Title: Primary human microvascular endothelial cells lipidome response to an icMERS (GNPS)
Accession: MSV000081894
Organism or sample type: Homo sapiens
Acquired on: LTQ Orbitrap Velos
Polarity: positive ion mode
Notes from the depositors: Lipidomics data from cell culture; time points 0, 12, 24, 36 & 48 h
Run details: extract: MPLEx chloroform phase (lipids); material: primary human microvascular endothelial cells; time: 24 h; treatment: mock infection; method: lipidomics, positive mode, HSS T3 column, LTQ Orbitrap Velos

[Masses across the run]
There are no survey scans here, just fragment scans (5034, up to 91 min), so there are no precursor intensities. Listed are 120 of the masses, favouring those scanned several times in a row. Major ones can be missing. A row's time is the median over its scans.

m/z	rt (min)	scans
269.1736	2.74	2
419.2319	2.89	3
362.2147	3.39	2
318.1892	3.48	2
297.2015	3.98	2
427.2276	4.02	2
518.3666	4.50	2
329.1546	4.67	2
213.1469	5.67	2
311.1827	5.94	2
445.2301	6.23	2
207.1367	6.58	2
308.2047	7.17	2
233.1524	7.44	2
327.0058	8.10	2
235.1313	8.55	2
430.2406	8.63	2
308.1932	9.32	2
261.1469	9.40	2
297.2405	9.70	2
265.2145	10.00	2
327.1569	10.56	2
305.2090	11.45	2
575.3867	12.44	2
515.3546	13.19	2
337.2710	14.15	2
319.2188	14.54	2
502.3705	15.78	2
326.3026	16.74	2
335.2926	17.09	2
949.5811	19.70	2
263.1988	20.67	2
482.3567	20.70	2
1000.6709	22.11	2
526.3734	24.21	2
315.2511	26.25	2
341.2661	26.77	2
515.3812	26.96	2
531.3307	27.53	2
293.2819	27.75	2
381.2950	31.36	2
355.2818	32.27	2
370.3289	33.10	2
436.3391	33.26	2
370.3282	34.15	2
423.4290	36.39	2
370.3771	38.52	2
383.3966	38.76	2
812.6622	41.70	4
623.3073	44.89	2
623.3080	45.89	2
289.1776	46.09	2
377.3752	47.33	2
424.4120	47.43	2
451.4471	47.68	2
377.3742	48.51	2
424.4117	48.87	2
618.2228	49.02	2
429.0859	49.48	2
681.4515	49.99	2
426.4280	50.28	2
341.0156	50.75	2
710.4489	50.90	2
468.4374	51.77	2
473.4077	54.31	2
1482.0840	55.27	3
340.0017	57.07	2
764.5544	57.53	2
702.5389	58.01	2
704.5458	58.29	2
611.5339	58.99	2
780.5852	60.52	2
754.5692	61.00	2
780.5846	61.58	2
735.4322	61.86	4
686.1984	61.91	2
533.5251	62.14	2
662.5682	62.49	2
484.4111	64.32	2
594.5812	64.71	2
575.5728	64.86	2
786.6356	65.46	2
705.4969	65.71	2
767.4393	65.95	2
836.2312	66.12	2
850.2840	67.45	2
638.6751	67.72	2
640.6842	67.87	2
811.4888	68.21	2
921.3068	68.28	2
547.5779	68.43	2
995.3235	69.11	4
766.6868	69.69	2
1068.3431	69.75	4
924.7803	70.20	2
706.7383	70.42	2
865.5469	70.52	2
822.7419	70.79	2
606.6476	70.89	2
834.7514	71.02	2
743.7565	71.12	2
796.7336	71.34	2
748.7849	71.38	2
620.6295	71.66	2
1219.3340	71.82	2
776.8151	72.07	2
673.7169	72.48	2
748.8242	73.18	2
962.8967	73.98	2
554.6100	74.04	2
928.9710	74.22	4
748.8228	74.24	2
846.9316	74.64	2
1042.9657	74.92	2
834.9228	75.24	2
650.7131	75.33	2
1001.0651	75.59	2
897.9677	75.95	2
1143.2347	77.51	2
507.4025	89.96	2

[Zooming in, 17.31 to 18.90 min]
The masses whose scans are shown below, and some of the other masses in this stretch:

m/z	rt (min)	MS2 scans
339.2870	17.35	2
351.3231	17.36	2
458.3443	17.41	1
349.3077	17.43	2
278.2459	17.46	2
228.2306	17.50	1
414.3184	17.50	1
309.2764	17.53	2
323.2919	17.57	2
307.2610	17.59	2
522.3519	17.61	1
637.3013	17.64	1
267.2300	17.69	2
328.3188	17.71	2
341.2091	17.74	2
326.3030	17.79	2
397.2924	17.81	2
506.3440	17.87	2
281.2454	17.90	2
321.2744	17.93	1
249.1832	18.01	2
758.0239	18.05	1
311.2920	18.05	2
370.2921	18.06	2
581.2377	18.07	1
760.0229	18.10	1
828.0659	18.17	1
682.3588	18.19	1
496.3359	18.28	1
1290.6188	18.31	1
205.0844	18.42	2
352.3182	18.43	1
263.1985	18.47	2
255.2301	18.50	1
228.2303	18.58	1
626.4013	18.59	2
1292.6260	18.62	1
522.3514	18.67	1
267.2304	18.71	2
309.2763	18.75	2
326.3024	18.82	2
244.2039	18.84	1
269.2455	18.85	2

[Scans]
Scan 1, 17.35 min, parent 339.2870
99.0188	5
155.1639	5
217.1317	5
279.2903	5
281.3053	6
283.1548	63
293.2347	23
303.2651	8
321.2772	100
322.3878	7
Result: A weak lead: FA 21:2;O, C21H38O3, [M+H]+. Estimated probability 0.58.
Peaks: m/z 303.2651 C21H35O+ loss of 2 H2O; m/z 321.2772 C21H37O2+ loss of H2O

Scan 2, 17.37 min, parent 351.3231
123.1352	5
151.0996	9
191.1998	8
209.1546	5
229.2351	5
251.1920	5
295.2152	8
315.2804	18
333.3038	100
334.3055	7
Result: Ion formula probably C23H43O2+. This scan alone may not settle the call. Some main peaks are unassigned, so the spectrum may be mixed.

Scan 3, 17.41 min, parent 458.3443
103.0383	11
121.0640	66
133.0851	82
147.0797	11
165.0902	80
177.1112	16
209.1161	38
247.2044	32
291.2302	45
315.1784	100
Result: Tentatively CCCCCCC(C)(C)c1ccc(OCCOCCOCCOCCOCCO)cc1 or a related isomer (C25H44O6, [M+NH4]+). Estimated probability 0.52. Likely class: Benzene and substituted derivatives.
Candidates for C25H44O6 [M+NH4]+, with the chance of each: 30% CCCCCCC(C)(C)c1ccc(OCCOCCOCCOCCOCCO)cc1; 11% CCCCCCCCCc1ccc(OCCOCCOCCOCCOCCO)cc1; 4% CCCCCC(C)(CC)c1ccc(OCCOCCOCCOCCOCCO)cc1; 4% CCC(C)CCC(CC)c1ccc(OCCOCCOCCOCCOCCO)cc1; 51% not listed
Peaks: m/z 103.0383 C4H7O3+; m/z 121.0640 C8H9O+; m/z 147.0797 C10H11O+; m/z 165.0902 C10H13O2+; m/z 209.1161 C12H17O3+; m/z 247.2044 C17H27O+; m/z 315.1784 C16H27O6+ loss of C9H21N

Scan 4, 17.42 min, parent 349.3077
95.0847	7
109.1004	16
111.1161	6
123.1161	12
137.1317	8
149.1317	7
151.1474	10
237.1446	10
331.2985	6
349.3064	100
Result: Ion formula C23H41O2+; adduct and structure open. Estimated probability 0.97.
Peaks: m/z 95.0847 C7H11+; m/z 109.1004 C8H13+; m/z 111.1161 C8H15+; m/z 123.1161 C9H15+; m/z 137.1317 C10H17+; m/z 149.1317 C11H17+; m/z 151.1474 C11H19+ loss of C12H22O2; m/z 331.2985 C23H39O+ loss of H2O; m/z 349.3064 C23H41O2+ (precursor)

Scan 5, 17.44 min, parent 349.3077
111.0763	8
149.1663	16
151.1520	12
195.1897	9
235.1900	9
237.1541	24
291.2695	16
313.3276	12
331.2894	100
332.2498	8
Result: Ion formula C23H41O2+; adduct and structure open. This scan alone may not settle the call. Some main peaks are unassigned, so the spectrum may be mixed.

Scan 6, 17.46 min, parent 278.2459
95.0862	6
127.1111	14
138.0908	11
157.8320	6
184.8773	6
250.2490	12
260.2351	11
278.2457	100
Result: Ion formula C18H32NO+; adduct and structure open. Estimated probability 0.91.
Candidates for C18H31NO [M+H]+, with the chance of each: 41% CCC=CC1C=CC2CCCC2C1CCC(O)C(C)N; 59% not listed
Peaks: m/z 127.1111 C8H15O+ loss of C10H17N; m/z 138.0908 C8H12NO+ loss of C10H20; m/z 260.2351 C18H30N+ loss of H2O; m/z 278.2457 C18H32NO+ (precursor)

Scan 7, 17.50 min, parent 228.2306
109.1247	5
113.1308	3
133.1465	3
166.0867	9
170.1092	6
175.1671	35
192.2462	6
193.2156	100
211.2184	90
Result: Ion formula C14H30NO+; adduct and structure open. This scan alone may not settle the call. Some main peaks are unassigned, so the spectrum may be mixed.

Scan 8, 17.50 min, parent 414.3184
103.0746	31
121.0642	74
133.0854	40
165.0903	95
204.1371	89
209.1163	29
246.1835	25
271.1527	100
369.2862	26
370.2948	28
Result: Ion formula C23H44NO5+; adduct and structure open. This scan alone may not settle the call. Estimated probability 0.93.
Peaks: m/z 103.0746 C5H11O2+; m/z 121.0642 C8H9O+; m/z 165.0903 C10H13O2+; m/z 204.1371 C13H18NO+; m/z 209.1163 C12H17O3+; m/z 271.1527 C14H23O5+ loss of C9H21N

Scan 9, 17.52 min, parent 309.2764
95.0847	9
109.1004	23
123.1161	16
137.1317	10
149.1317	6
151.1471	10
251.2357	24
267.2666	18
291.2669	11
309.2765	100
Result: Ion formula C20H37O2+; adduct and structure open. Estimated probability 1.00.
Peaks: m/z 95.0847 C7H11+; m/z 109.1004 C8H13+; m/z 123.1161 C9H15+ loss of C11H22O2; m/z 137.1317 C10H17+ loss of C10H20O2; m/z 149.1317 C11H17+ loss of C9H20O2; m/z 151.1471 C11H19+ loss of C9H18O2; m/z 251.2357 C17H31O+ loss of C3H6O; m/z 267.2666 C18H35O+ loss of C2H2O; m/z 291.2669 C20H35O+ loss of H2O; m/z 309.2765 C20H37O2+ (precursor)

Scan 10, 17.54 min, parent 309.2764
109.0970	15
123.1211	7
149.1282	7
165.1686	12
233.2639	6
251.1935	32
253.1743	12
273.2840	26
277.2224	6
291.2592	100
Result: Ion formula probably C20H37O2+. Some main peaks are unassigned, so the spectrum may be mixed.

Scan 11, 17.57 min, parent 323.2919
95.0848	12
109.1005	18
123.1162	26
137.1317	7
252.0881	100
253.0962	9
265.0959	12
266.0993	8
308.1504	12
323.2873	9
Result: Ion formula probably C21H39O2+. This scan alone may not settle the call.

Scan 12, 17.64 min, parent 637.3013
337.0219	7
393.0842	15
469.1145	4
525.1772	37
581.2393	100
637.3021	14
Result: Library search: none. Formula candidates: C29H49O15+ 0.78. If right, neutral C29H48O15, [M+H]+. Under C29H49O15+: fragments: 581.2393 C25H41O15+, 525.1772 C21H33O15+, 469.1145 C17H25O15+, 393.0842 C11H21O15+. Neutral losses: C4H8 to 581.2393.

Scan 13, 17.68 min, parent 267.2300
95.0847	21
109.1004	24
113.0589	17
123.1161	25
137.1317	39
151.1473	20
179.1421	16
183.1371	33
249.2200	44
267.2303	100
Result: Likely formula C17H30O2 ([M+H]+, ion C17H31O2+). Estimated probability 0.75.
Candidates for C17H30O2 [M+H]+, with the chance of each: 22% 4-dodecyl-2-methyl-2H-furan-5-one, CCCCCCCCCCCCC1=CC(C)OC1=O; 7% Capensifuranone, CCCC(C)CC(C)CC(C)C1OC(=O)C(C)=C1C; 6% 2-heptyl-4-hexyl-2H-furan-5-one, CCCCCCCC1C=C(CCCCCC)C(=O)O1; 65% not listed
Peaks: m/z 95.0847 C7H11+ loss of C10H20O2; m/z 109.1004 C8H13+ loss of C9H18O2; m/z 113.0589 C6H9O2+ loss of C11H22; m/z 123.1161 C9H15+ loss of C8H16O2; m/z 137.1317 C10H17+ loss of C7H14O2; m/z 151.1473 C11H19+ loss of C6H12O2; m/z 179.1421 C12H19O+ loss of C5H12O; m/z 183.1371 C11H19O2+ loss of C6H12; m/z 249.2200 C17H29O+ loss of H2O; m/z 267.2303 C17H31O2+ (precursor)

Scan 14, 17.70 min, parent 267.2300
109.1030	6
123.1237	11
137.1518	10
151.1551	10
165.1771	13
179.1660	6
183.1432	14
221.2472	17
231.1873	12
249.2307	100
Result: Ion formula C17H31O2+; adduct and structure open. This scan alone may not settle the call. Some main peaks are unassigned, so the spectrum may be mixed.

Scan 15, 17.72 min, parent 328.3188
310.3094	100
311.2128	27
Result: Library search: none. Formula candidates: C20H42NO2+ 0.95. If right, neutral C20H41NO2, [M+H]+. Neutral losses: H2O to 310.3094.

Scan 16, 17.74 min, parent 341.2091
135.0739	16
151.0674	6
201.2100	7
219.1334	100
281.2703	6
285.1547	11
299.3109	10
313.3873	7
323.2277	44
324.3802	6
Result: Ion formula C22H29O3+; adduct and structure open. This scan alone may not settle the call. Some main peaks are unassigned, so the spectrum may be mixed.

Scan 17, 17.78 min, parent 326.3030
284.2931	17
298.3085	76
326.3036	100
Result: Ion formula C20H40NO2+; adduct and structure open. Estimated probability 1.00.
Peaks: m/z 284.2931 C18H38NO+ loss of C2H2O; m/z 298.3085 C19H40NO+ loss of CO; m/z 326.3036 C20H40NO2+ (precursor)

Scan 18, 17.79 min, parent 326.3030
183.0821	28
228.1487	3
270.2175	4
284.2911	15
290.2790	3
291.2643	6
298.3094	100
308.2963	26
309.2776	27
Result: Likely formula C20H39NO2 ([M+H]+, ion C20H40NO2+). This scan alone may not settle the call. Estimated probability 0.75.
Peaks: m/z 298.3094 C19H40NO+ loss of CO; m/z 309.2776 C20H37O2+ loss of NH3

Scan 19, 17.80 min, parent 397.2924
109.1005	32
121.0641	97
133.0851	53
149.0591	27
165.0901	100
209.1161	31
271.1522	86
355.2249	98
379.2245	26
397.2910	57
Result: Tentatively nonoxynol 4, CCCCCCCCCc1ccc(OCCOCCOCCOCCO)cc1 or a related isomer (C23H40O5, [M+H]+). Estimated probability 0.50.
Candidates for C23H40O5 [M+H]+, with the chance of each: 8% nonoxynol 4, CCCCCCCCCc1ccc(OCCOCCOCCOCCO)cc1; 6% CCCCCCC(C)(C)c1ccc(OCCOCCOCCOCCO)cc1; 86% not listed
Peaks: m/z 109.1005 C8H13+; m/z 121.0641 C8H9O+; m/z 149.0591 C9H9O2+; m/z 165.0901 C10H13O2+; m/z 209.1161 C12H17O3+ loss of C11H24O2; m/z 271.1522 C14H23O5+ loss of C9H18; m/z 397.2910 C23H41O5+ (precursor)

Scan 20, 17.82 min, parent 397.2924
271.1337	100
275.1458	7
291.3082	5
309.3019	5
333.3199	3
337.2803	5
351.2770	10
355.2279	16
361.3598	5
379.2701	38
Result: Ion formula C23H41O5+; adduct and structure open. This scan alone may not settle the call. Some main peaks are unassigned, so the spectrum may be mixed.

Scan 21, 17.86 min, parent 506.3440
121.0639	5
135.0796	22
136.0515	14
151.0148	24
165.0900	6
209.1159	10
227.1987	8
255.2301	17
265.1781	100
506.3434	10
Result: Tentatively CCCCOCC(O)COc1ccc(C(C)(C)c2ccc(OCC(O)COCCCC)cc2)cc1 or a related isomer (C29H44O6, [M+NH4]+). Estimated probability 0.50. Likely class: Benzene and substituted derivatives.
Candidates for C29H44O6 [M+NH4]+, with the chance of each: 35% CCCCOCC(O)COc1ccc(C(C)(C)c2ccc(OCC(O)COCCCC)cc2)cc1; 5% CC(C)COCC(O)COc1ccc(C(C)(C)c2ccc(OCC(O)COCC(C)C)cc2)cc1 (in silico); 60% not listed
Peaks: m/z 121.0639 C8H9O+; m/z 135.0796 C9H11O+; m/z 136.0515 C8H8O2+•; m/z 165.0900 C10H13O2+; m/z 209.1159 C12H17O3+; m/z 227.1987 C14H27O2+; m/z 255.2301 C16H31O2+; m/z 265.1781 C16H25O3+; m/z 506.3434 C29H48NO6+ (precursor)

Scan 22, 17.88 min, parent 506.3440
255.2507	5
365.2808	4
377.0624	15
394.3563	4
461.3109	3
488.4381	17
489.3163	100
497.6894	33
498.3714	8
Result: Ion formula probably C29H48NO6+. Estimated probability 0.61.
Peaks: m/z 365.2808 C26H37O+; m/z 489.3163 C29H45O6+ loss of NH3

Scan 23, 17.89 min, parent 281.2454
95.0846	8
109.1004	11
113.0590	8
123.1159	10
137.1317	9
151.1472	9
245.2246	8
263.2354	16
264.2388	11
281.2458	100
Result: Ion formula C18H33O2+; adduct and structure open. Estimated probability 1.00.
Peaks: m/z 95.0846 C7H11+ loss of C11H22O2; m/z 109.1004 C8H13+ loss of C10H20O2; m/z 113.0590 C6H9O2+ loss of C12H24; m/z 123.1159 C9H15+ loss of C9H18O2; m/z 137.1317 C10H17+ loss of C8H16O2; m/z 151.1472 C11H19+ loss of C7H14O2; m/z 245.2246 C18H29+ loss of 2 H2O; m/z 263.2354 C18H31O+ loss of H2O; m/z 281.2458 C18H33O2+ (precursor)

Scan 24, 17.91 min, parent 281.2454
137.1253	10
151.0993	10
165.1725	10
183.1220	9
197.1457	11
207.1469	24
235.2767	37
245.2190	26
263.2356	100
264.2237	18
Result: Ion formula C18H33O2+; adduct and structure open. Some main peaks are unassigned, so the spectrum may be mixed.

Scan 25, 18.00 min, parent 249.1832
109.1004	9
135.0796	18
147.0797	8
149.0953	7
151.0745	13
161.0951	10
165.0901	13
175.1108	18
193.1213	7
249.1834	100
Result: Likely formula C16H24O2 ([M+H]+, ion C16H25O2+). Estimated probability 0.95.
Peaks: m/z 109.1004 C8H13+ loss of C8H12O2; m/z 135.0796 C9H11O+ loss of C7H14O; m/z 147.0797 C10H11O+ loss of C6H14O; m/z 149.0953 C10H13O+ loss of C6H12O; m/z 151.0745 C9H11O2+ loss of C7H14; m/z 161.0951 C11H13O+ loss of C5H12O; m/z 165.0901 C10H13O2+ loss of C6H12; m/z 175.1108 C12H15O+ loss of C4H10O; m/z 193.1213 C12H17O2+ loss of C4H8; m/z 249.1834 C16H25O2+ (precursor)

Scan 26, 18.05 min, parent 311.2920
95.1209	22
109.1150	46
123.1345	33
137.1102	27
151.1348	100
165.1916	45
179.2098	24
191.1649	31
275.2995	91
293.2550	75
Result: Ion formula probably C20H39O2+. Some main peaks are unassigned, so the spectrum may be mixed.

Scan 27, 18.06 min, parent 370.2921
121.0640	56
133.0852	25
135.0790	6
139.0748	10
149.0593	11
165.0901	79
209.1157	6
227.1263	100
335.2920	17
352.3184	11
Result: Likely formula C21H36O4 ([M+NH4]+, ion C21H40NO4+). Estimated probability 0.85.
Peaks: m/z 121.0640 C8H9O+; m/z 135.0790 C9H11O+; m/z 139.0748 C8H11O2+; m/z 149.0593 C9H9O2+; m/z 165.0901 C10H13O2+; m/z 227.1263 C12H19O4+ loss of C9H21N

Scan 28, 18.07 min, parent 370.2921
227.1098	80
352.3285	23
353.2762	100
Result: Ion formula C21H40NO4+; adduct and structure open. This scan alone may not settle the call. Some main peaks are unassigned, so the spectrum may be mixed.

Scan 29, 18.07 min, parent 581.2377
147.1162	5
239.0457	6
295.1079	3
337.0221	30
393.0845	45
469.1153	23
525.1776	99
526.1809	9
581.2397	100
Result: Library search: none. No confident formula. Neutral losses: C4H8 to 525.1776. Small ions: 147.1162 C11H15+.

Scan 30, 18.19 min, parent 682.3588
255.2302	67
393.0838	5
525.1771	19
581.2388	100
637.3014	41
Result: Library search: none. Formula candidates: C31H56NO15+ 0.68. Under C31H56NO15+: peaks explained: 637.3014 C29H49O15+, 581.2388 C25H41O15+, 525.1771 C21H33O15+, 393.0838 C11H21O15+, 255.2302 C16H31O2+. Neutral losses: C2H7N to 637.3014.

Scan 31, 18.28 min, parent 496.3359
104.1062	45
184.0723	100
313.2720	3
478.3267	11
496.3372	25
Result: lysophosphatidylcholine; LPC 16:0; C24H50NO7P; [M+H]+.
Peaks: m/z 104.1062 C5H14NO+; m/z 184.0723 C5H15NO4P+; m/z 478.3267 C24H49NO6P+ loss of H2O; m/z 496.3372 C24H51NO7P+ (precursor)

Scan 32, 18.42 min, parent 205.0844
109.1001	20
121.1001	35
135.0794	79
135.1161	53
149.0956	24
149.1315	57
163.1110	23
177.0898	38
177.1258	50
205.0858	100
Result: Ion formula C12H13O3+; adduct and structure open.

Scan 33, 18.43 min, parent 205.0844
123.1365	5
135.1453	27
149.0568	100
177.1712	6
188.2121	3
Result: Ion formula probably C12H13O3+. This scan alone may not settle the call. Some main peaks are unassigned, so the spectrum may be mixed.

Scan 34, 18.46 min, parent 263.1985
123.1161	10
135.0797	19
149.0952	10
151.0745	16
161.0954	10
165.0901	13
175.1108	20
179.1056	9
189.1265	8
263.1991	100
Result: Ion formula C17H27O2+; adduct and structure open. Estimated probability 0.99.
Peaks: m/z 123.1161 C9H15+ loss of C8H12O2; m/z 135.0797 C9H11O+ loss of C8H16O; m/z 149.0952 C10H13O+ loss of C7H14O; m/z 151.0745 C9H11O2+ loss of C8H16; m/z 161.0954 C11H13O+ loss of C6H14O; m/z 165.0901 C10H13O2+ loss of C7H14; m/z 175.1108 C12H15O+ loss of C5H12O; m/z 179.1056 C11H15O2+ loss of C6H12; m/z 189.1265 C13H17O+ loss of C4H10O; m/z 263.1991 C17H27O2+ (precursor)

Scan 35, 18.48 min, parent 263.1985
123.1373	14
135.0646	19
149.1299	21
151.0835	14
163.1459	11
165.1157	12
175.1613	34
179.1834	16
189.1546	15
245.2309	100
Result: Ion formula C17H27O2+; adduct and structure open. This scan alone may not settle the call. Some main peaks are unassigned, so the spectrum may be mixed.

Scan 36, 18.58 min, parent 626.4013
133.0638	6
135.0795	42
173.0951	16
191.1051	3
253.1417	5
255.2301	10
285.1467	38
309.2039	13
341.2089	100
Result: Likely formula C37H52O7 ([M+NH4]+, ion C37H56NO7+). Estimated probability 0.95. Likely class: Benzene and substituted derivatives.
Peaks: m/z 133.0638 C9H9O+; m/z 135.0795 C9H11O+; m/z 173.0951 C12H13O+; m/z 253.1417 C14H21O4+; m/z 255.2301 C16H31O2+; m/z 285.1467 C18H21O3+; m/z 309.2039 C18H29O4+; m/z 341.2089 C22H29O3+

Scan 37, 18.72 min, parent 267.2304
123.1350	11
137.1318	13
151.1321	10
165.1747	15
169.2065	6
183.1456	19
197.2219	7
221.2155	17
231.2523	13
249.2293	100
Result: Ion formula probably C17H31O2+. Some main peaks are unassigned, so the spectrum may be mixed.

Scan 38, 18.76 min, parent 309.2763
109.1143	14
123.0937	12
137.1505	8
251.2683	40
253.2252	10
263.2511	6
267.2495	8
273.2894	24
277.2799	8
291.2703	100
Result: Likely formula C20H36O2 ([M+H]+, ion C20H37O2+).

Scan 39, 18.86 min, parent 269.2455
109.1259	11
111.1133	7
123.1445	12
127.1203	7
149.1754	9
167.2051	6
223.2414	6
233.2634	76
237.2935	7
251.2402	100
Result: Ion formula probably C17H33O2+. Some main peaks are unassigned, so the spectrum may be mixed.

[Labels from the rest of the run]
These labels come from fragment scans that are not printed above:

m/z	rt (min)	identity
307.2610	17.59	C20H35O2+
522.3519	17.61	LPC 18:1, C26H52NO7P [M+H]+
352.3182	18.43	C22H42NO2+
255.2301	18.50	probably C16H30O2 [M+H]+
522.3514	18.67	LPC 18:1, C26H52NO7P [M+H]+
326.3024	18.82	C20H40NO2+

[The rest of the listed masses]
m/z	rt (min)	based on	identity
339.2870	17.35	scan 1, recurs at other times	tentatively FA 21:2;O, C21H38O3 [M+H]+ (perhaps background, or a peak's tail)
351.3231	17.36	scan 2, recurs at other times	tentatively C23H43O2+ (the spectrum may be mixed) (perhaps background, or a peak's tail)
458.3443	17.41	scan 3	tentatively CCCCCCC(C)(C)c1ccc(OCCOCCOCCOCCOCCO)cc1 or an isomer, C25H44O6 [M+NH4]+, usually a lab contaminant
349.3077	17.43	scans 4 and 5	C23H41O2+
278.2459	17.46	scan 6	C18H32NO+
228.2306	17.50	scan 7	probably C14H30NO+ (the spectrum may be mixed)
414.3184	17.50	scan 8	probably C23H44NO5+
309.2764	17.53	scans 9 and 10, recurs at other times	C20H37O2+ (perhaps background, or a peak's tail)
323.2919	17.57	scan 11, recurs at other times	tentatively C21H39O2+ (perhaps background, or a peak's tail)
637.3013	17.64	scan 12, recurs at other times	unassigned (perhaps background, or a peak's tail)
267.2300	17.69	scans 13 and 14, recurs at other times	probably C17H30O2 [M+H]+ (perhaps background, or a peak's tail)
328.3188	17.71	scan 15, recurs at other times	unassigned (perhaps background, or a peak's tail)
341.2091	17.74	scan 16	probably C22H29O3+ (the spectrum may be mixed)
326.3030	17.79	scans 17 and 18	probably C20H39NO2 [M+H]+
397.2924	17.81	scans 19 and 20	tentatively nonoxynol 4 or an isomer, C23H40O5 [M+H]+, usually a lab contaminant
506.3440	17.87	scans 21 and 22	tentatively CCCCOCC(O)COc1ccc(C(C)(C)c2ccc(OCC(O)COCCCC)cc2)cc1 or an isomer, C29H44O6 [M+NH4]+
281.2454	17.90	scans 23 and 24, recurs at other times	C18H33O2+ (perhaps background, or a peak's tail)
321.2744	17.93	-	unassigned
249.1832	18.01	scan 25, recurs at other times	probably C16H24O2 [M+H]+ (perhaps background, or a peak's tail)
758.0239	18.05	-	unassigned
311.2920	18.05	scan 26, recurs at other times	tentatively C20H39O2+ (the spectrum may be mixed) (perhaps background, or a peak's tail)
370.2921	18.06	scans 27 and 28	probably C21H36O4 [M+NH4]+
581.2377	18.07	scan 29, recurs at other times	unassigned (perhaps background, or a peak's tail)
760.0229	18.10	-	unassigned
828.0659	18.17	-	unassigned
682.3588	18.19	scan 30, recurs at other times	unassigned (perhaps background, or a peak's tail)
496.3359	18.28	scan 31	LPC 16:0, C24H50NO7P [M+H]+
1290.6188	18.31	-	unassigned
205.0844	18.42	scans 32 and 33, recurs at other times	probably C12H13O3+ (perhaps background, or a peak's tail)
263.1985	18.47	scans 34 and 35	C17H27O2+
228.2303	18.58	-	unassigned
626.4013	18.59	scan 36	probably C37H52O7 [M+NH4]+
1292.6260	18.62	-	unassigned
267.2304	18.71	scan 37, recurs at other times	tentatively C17H31O2+ (the spectrum may be mixed) (perhaps background, or a peak's tail)
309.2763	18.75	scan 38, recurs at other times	probably C20H36O2 [M+H]+ (perhaps background, or a peak's tail)
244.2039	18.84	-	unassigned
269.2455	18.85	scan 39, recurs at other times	tentatively C17H33O2+ (the spectrum may be mixed) (perhaps background, or a peak's tail)